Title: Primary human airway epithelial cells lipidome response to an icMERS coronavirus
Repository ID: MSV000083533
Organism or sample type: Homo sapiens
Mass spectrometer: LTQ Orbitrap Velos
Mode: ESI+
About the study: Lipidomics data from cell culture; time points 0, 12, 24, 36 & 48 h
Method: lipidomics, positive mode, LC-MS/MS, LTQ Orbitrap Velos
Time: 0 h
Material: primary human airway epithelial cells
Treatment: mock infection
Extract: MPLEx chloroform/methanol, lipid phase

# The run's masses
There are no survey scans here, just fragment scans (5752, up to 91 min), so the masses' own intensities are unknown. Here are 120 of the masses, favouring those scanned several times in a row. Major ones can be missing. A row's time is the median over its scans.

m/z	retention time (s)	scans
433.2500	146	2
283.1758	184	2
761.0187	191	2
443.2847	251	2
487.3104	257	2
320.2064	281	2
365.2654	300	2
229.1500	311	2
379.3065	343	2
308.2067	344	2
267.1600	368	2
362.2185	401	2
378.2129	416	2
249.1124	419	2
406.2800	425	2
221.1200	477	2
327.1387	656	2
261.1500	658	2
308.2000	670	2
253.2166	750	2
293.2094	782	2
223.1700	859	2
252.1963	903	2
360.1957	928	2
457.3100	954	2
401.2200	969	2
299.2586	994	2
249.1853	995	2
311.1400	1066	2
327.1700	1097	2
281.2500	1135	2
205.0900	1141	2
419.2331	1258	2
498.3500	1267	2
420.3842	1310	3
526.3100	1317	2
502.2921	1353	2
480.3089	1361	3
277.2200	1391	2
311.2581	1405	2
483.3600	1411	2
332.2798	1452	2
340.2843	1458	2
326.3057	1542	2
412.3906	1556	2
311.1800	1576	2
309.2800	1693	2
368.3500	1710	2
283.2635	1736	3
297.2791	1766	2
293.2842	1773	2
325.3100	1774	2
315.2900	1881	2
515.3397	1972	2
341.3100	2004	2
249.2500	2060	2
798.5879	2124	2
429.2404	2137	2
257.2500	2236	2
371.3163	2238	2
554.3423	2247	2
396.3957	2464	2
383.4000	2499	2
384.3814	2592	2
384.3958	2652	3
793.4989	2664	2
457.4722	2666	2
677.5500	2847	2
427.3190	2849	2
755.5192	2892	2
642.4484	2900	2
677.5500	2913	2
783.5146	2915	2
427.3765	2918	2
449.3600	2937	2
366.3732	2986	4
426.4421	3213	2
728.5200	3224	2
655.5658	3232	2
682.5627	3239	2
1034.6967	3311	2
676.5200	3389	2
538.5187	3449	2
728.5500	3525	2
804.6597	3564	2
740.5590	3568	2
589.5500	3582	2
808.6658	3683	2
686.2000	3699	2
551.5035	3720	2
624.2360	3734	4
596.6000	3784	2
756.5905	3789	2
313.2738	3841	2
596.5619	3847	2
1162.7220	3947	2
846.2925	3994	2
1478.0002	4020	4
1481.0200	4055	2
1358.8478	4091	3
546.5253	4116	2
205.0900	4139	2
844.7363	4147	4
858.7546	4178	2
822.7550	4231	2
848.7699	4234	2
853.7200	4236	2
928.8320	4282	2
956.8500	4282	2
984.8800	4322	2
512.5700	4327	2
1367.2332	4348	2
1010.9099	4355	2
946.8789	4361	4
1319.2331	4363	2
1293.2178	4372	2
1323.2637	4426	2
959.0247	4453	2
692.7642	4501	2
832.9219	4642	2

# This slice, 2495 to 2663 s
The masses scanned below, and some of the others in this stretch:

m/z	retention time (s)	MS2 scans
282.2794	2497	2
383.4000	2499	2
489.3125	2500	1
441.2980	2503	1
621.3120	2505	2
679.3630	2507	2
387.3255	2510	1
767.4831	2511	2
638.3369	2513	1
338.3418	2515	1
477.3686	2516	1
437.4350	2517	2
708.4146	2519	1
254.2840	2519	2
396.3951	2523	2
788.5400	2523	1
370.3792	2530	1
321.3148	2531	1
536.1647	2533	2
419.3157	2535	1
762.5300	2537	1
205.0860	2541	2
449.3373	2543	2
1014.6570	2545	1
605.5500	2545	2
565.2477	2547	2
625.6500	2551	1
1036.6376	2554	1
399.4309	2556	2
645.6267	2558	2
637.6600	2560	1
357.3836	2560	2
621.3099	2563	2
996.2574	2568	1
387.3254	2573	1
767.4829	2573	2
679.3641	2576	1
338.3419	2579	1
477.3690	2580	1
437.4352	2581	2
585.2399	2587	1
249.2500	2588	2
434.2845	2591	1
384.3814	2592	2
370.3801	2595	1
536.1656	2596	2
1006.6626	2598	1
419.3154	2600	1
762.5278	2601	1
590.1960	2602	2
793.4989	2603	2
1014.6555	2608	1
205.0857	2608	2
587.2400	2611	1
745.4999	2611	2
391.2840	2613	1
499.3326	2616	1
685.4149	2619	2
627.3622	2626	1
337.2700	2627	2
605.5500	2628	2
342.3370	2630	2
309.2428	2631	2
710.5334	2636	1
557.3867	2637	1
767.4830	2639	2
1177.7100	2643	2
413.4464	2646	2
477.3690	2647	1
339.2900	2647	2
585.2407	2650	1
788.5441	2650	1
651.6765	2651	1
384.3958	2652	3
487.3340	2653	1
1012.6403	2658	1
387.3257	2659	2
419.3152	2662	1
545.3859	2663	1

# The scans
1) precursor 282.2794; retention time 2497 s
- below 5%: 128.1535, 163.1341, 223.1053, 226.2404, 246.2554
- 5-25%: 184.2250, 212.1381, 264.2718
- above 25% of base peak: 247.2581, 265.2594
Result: Tentative composition C18H36NO+. Some main peaks are unassigned, so the spectrum may be mixed.

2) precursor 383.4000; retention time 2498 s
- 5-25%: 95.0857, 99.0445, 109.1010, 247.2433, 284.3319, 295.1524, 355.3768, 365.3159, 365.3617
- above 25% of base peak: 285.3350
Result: Fragments with one fitting formula: 109.1010 C8H13+, 99.0445 C5H7O2+, 95.0857 C7H11+.

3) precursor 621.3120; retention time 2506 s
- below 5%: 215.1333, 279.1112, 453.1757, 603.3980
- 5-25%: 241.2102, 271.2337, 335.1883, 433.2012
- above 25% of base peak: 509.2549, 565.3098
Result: Ion formula C33H51O7P2+; adduct and structure open. A better scan would help confirm this. Some main peaks are unassigned, so the spectrum may be mixed.

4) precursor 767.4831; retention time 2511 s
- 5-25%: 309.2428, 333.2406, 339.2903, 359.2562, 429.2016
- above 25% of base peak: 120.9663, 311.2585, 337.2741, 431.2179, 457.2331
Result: Ion C40H73NaO10P+, likely [M+Na]+ of C40H73O10P; structure open. (p = 0.83). Likely class: Glycerophospholipids.
Assigned peaks: 309.2428 C19H33O3+; 311.2585 C19H35O3+; 333.2406 C19H34NaO3+; 337.2741 C21H37O3+; 339.2903 C21H39O3+; 359.2562 C21H36NaO3+; 429.2016 C19H35NaO7P+

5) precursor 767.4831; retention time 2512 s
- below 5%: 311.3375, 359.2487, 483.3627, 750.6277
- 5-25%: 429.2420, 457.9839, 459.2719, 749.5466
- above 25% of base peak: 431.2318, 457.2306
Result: Tentative composition C40H73NaO10P+. A better scan would help confirm this.

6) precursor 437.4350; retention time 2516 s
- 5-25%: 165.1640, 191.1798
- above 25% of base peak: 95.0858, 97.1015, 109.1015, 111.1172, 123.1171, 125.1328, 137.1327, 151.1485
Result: Ion C29H57O2+, likely [M+H]+ of C29H56O2; structure open. (p = 0.86).
Assigned peaks: 95.0858 C7H11+; 97.1015 C7H13+; 109.1015 C8H13+; 111.1172 C8H15+; 123.1171 C9H15+; 125.1328 C9H17+; 137.1327 C10H17+; 151.1485 C11H19+; 165.1640 C12H21+; 191.1798 C14H23+

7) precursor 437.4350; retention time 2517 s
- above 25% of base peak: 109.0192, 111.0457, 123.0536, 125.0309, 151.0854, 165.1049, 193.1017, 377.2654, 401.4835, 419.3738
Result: Ion formula C29H57O2+; adduct and structure open. A better scan would help confirm this. Some main peaks are unassigned, so the spectrum may be mixed.

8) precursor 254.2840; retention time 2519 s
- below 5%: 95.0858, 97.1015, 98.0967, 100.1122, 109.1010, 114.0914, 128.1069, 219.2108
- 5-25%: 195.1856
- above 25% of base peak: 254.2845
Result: Fragments with one fitting formula: 100.1122 C6H14N+, 98.0967 C6H12N+, 97.1015 C7H13+.

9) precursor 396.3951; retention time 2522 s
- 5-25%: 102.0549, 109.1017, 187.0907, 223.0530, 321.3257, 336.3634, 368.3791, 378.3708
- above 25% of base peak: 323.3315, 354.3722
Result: Fragments with one fitting formula: 109.1017 C8H13+, 102.0549 C4H8NO2+. Candidate ion formulas, none certain: C24H50N3O+, score 0.39.

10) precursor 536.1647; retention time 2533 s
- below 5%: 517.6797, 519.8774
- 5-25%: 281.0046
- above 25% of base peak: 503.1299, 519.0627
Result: Likely siloxane background ion. A better scan would help confirm this. (p = 0.93)

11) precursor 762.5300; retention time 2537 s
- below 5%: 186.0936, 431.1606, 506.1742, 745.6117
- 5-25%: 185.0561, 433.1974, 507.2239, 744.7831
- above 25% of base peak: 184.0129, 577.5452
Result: Tentative composition C40H77NO10P+. This ion alone may not settle the call. (p = 0.67).
Assigned peaks: 433.1974 C20H34O8P+

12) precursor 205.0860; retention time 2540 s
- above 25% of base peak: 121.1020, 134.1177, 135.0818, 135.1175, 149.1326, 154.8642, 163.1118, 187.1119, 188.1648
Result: Tentative composition C12H13O3+. A better scan would help confirm this.

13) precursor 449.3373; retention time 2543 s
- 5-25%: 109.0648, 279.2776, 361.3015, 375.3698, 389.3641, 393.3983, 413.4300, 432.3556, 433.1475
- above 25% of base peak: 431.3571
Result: Tentative composition C26H45N2O4+. A better scan would help confirm this. Some main peaks are unassigned, so the spectrum may be mixed.

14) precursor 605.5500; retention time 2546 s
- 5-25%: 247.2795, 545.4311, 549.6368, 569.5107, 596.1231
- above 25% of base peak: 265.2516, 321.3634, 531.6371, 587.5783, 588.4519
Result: Ion formula C39H73O4+; adduct and structure open. A better scan would help confirm this.

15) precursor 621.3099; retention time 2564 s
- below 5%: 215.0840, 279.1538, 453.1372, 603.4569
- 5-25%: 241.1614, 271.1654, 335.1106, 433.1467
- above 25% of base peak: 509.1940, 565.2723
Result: Ion formula C33H51O7P2+; adduct and structure open. A better scan would help confirm this. Some main peaks are unassigned, so the spectrum may be mixed.

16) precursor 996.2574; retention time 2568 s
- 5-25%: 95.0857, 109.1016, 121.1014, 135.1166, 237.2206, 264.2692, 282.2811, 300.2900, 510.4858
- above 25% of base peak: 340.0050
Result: Fragments with one fitting formula: 135.1166 C10H15+, 121.1014 C9H13+, 109.1016 C8H13+, 95.0857 C7H11+.

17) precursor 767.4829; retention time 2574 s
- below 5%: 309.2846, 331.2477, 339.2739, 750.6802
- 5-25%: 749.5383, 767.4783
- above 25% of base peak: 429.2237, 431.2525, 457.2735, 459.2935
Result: Ion C40H73NaO10P+, likely [M+Na]+ of C40H73O10P; structure open. A better scan would help confirm this. (p = 0.87).
Assigned peaks: 431.2525 C20H41NaO6P+; 457.2735 C24H42O6P+; 767.4783 C40H73NaO10P+ precursor

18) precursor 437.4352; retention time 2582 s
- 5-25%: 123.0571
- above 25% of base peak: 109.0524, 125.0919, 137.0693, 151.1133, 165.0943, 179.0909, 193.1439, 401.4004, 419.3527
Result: Ion formula C29H57O2+; adduct and structure open. A better scan would help confirm this. Some main peaks are unassigned, so the spectrum may be mixed.

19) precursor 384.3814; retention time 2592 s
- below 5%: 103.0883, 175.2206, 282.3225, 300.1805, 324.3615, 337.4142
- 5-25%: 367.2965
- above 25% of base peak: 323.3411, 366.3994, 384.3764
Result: Tentative composition C24H50NO2+. A better scan would help confirm this.

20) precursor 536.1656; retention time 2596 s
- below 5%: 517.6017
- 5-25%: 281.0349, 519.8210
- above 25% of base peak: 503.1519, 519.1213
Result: Likely siloxane background ion. A better scan would help confirm this. (p = 0.93)

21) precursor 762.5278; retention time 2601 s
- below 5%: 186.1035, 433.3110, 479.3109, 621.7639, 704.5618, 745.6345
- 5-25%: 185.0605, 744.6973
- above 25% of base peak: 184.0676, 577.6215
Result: Tentative composition C40H77NO10P+. Some main peaks are unassigned, so the spectrum may be mixed.

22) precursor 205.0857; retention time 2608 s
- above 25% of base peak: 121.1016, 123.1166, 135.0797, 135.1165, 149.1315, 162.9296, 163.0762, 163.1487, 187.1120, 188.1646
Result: Tentative composition C12H13O3+. The call may need more than this one scan.

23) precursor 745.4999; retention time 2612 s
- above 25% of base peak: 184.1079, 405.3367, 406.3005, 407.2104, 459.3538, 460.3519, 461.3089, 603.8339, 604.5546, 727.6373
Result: Tentative composition C40H74O10P+. This ion alone may not settle the call.

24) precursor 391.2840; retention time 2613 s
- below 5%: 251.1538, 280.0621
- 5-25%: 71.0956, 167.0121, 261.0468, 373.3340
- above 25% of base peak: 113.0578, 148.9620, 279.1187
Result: Tentative composition C24H39O4+. A better scan would help confirm this. Some main peaks are unassigned, so the spectrum may be mixed.

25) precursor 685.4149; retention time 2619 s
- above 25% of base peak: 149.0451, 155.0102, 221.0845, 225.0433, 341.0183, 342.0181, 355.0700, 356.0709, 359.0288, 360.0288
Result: Likely siloxane background ion. (p = 0.95)

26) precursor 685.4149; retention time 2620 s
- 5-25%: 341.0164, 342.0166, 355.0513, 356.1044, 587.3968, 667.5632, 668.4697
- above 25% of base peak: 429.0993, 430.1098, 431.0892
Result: Likely siloxane background ion. A better scan would help confirm this. (p = 0.93)

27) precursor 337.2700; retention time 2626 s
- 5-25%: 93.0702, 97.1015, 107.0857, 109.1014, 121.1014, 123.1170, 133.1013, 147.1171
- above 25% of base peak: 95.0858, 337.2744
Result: Fragments with one fitting formula: 133.1013 C10H13+, 123.1170 C9H15+, 121.1014 C9H13+, 109.1014 C8H13+, 107.0857 C8H11+, 97.1015 C7H13+, 95.0858 C7H11+, 93.0702 C7H9+.

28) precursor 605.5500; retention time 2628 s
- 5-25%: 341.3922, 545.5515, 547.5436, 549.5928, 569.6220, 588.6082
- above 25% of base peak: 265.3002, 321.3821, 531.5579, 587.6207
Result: Ion formula C39H73O4+; adduct and structure open. A better scan would help confirm this.

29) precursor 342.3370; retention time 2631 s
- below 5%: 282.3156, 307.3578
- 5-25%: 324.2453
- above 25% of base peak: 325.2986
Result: Ion formula C21H44NO2+; adduct and structure open.

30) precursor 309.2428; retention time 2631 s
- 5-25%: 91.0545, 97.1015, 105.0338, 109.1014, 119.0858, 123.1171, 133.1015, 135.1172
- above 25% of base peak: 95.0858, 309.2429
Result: Tentatively the lipid MG 16:2 (C19H34O4, [M+H-H2O]+). (p = 0.55).
Assigned peaks: 91.0545 C7H7+; 95.0858 C7H11+; 97.1015 C7H13+; 105.0338 C7H5O+; 109.1014 C8H13+; 119.0858 C9H11+; 123.1171 C9H15+; 133.1015 C10H13+; 135.1172 C10H15+; 309.2429 C19H33O3+ precursor

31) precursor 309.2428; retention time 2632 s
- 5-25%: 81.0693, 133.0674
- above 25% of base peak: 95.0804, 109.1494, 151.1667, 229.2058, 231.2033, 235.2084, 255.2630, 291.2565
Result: Tentative composition C19H33O3+. A better scan would help confirm this. Some main peaks are unassigned, so the spectrum may be mixed.

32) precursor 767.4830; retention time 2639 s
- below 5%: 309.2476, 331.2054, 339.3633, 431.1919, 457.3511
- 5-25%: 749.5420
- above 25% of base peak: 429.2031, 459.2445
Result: Ion C40H73NaO10P+, likely [M+Na]+ of C40H73O10P; structure open. A better scan would help confirm this. (p = 0.87)

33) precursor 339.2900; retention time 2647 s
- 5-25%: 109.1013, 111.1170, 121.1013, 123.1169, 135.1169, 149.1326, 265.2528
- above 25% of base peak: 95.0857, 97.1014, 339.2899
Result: Ion formula C21H39O3+; adduct and structure open. (p = 1.00).
Assigned peaks: 95.0857 C7H11+; 97.1014 C7H13+; 109.1013 C8H13+; 111.1170 C8H15+; 121.1013 C9H13+; 123.1169 C9H15+; 135.1169 C10H15+; 149.1326 C11H17+; 265.2528 C18H33O+ (loss of C3H6O2); 339.2899 C21H39O3+ precursor

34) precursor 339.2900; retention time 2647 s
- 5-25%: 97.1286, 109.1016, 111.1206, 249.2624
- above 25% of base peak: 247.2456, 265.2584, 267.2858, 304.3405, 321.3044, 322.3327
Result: Ion formula C21H39O3+; adduct and structure open. A better scan would help confirm this. Some main peaks are unassigned, so the spectrum may be mixed.

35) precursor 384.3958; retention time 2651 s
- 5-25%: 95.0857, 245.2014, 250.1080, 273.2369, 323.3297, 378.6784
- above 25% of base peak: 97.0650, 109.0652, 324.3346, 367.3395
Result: Fragments with one fitting formula: 109.0652 C7H9O+, 95.0857 C7H11+.

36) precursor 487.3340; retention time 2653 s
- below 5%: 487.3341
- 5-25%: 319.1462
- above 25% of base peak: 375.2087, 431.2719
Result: Ion C30H48O3P+, likely [M+H]+ of C30H47O3P; structure open. (p = 0.97). Likely class: Benzene and substituted derivatives.
Assigned peaks: 319.1462 C18H24O3P+; 375.2087 C22H32O3P+; 431.2719 C26H40O3P+ (loss of C4H8); 487.3341 C30H48O3P+ precursor
Chance of each structure for C30H47O3P [M+H]+: CCP(=O)(Oc1ccc(C(C)(C)C)cc1C(C)(C)C)Oc1ccc(C(C)(C)C)cc1C(C)(C)C (in silico): 8%; bis(2,4-ditert-butyl-6-methylphenyl) hydrogen phosphite, Cc1cc(C(C)(C)C)cc(C(C)(C)C)c1OP(O)Oc1c(C)cc(C(C)(C)C)cc1C(C)(C)C: 6%; bis(2,4-ditert-butylphenyl) ethyl phosphite, CCOP(Oc1ccc(C(C)(C)C)cc1C(C)(C)C)Oc1ccc(C(C)(C)C)cc1C(C)(C)C: 4%; bis(2,6-ditert-butyl-4-methylphenyl) hydrogen phosphite, Cc1cc(C(C)(C)C)c(OP(O)Oc2c(C(C)(C)C)cc(C)cc2C(C)(C)C)c(C(C)(C)C)c1: 4%; other: 78%

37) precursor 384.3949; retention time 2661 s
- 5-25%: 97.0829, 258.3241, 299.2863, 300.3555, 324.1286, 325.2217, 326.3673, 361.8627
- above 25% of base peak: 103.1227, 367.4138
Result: Fragments with one fitting formula: 103.1227 C5H15N2+.

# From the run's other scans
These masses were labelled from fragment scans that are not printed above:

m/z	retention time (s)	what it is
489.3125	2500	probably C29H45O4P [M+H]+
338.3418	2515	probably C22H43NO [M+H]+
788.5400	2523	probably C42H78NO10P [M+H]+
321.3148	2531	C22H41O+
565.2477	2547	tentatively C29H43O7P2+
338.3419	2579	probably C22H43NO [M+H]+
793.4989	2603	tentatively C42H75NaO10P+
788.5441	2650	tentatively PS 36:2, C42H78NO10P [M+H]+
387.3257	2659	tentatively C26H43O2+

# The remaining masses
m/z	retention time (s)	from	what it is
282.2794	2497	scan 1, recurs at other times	tentatively C18H36NO+ (the spectrum may be mixed) (perhaps background, or a peak's tail)
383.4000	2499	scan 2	unassigned
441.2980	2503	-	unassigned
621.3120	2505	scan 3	probably C33H51O7P2+ (the spectrum may be mixed)
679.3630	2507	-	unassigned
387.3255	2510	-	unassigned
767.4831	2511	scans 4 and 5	probably C40H73O10P [M+Na]+
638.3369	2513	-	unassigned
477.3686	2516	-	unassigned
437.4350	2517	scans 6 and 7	probably C29H56O2 [M+H]+
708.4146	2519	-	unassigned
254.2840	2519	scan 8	unassigned
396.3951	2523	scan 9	unassigned
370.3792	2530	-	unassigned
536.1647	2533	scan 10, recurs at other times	probably a siloxane background ion (perhaps background, or a peak's tail)
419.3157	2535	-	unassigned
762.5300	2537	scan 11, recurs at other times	tentatively C40H77NO10P+ (perhaps background, or a peak's tail)
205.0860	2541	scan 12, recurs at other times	tentatively C12H13O3+ (perhaps background, or a peak's tail)
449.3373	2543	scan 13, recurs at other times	tentatively C26H45N2O4+ (the spectrum may be mixed) (perhaps background, or a peak's tail)
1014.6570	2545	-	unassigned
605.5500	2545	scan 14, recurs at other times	probably C39H73O4+ (perhaps background, or a peak's tail)
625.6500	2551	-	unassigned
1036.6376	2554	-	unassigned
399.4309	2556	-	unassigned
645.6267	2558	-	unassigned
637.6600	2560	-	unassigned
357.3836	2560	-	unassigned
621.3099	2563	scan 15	probably C33H51O7P2+ (the spectrum may be mixed)
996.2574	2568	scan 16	unassigned
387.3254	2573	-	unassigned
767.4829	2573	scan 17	probably C40H73O10P [M+Na]+
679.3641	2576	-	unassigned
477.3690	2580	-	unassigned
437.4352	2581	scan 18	probably C29H57O2+ (the spectrum may be mixed)
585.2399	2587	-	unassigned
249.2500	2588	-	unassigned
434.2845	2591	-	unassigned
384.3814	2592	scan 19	tentatively C24H50NO2+
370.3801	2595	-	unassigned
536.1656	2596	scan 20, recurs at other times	probably a siloxane background ion (perhaps background, or a peak's tail)
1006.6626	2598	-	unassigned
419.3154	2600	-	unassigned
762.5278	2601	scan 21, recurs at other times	tentatively C40H77NO10P+ (the spectrum may be mixed) (perhaps background, or a peak's tail)
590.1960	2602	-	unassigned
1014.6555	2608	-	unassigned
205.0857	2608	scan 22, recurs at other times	tentatively C12H13O3+ (perhaps background, or a peak's tail)
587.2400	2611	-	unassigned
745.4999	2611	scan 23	tentatively C40H74O10P+
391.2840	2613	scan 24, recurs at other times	tentatively C24H39O4+ (the spectrum may be mixed) (perhaps background, or a peak's tail)
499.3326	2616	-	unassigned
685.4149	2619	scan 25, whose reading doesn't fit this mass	unassigned
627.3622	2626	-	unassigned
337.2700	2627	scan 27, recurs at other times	unassigned (perhaps background, or a peak's tail)
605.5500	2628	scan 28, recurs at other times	probably C39H73O4+ (perhaps background, or a peak's tail)
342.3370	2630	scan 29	probably C21H44NO2+
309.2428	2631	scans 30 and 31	tentatively MG 16:2, C19H34O4 [M+H-H2O]+
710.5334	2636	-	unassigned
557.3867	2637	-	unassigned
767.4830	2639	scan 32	probably C40H73O10P [M+Na]+
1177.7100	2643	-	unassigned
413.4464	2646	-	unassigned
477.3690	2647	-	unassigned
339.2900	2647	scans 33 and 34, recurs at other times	C21H39O3+ (perhaps background, or a peak's tail)
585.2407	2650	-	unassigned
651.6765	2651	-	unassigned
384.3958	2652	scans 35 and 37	unassigned
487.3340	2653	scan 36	probably C30H47O3P [M+H]+
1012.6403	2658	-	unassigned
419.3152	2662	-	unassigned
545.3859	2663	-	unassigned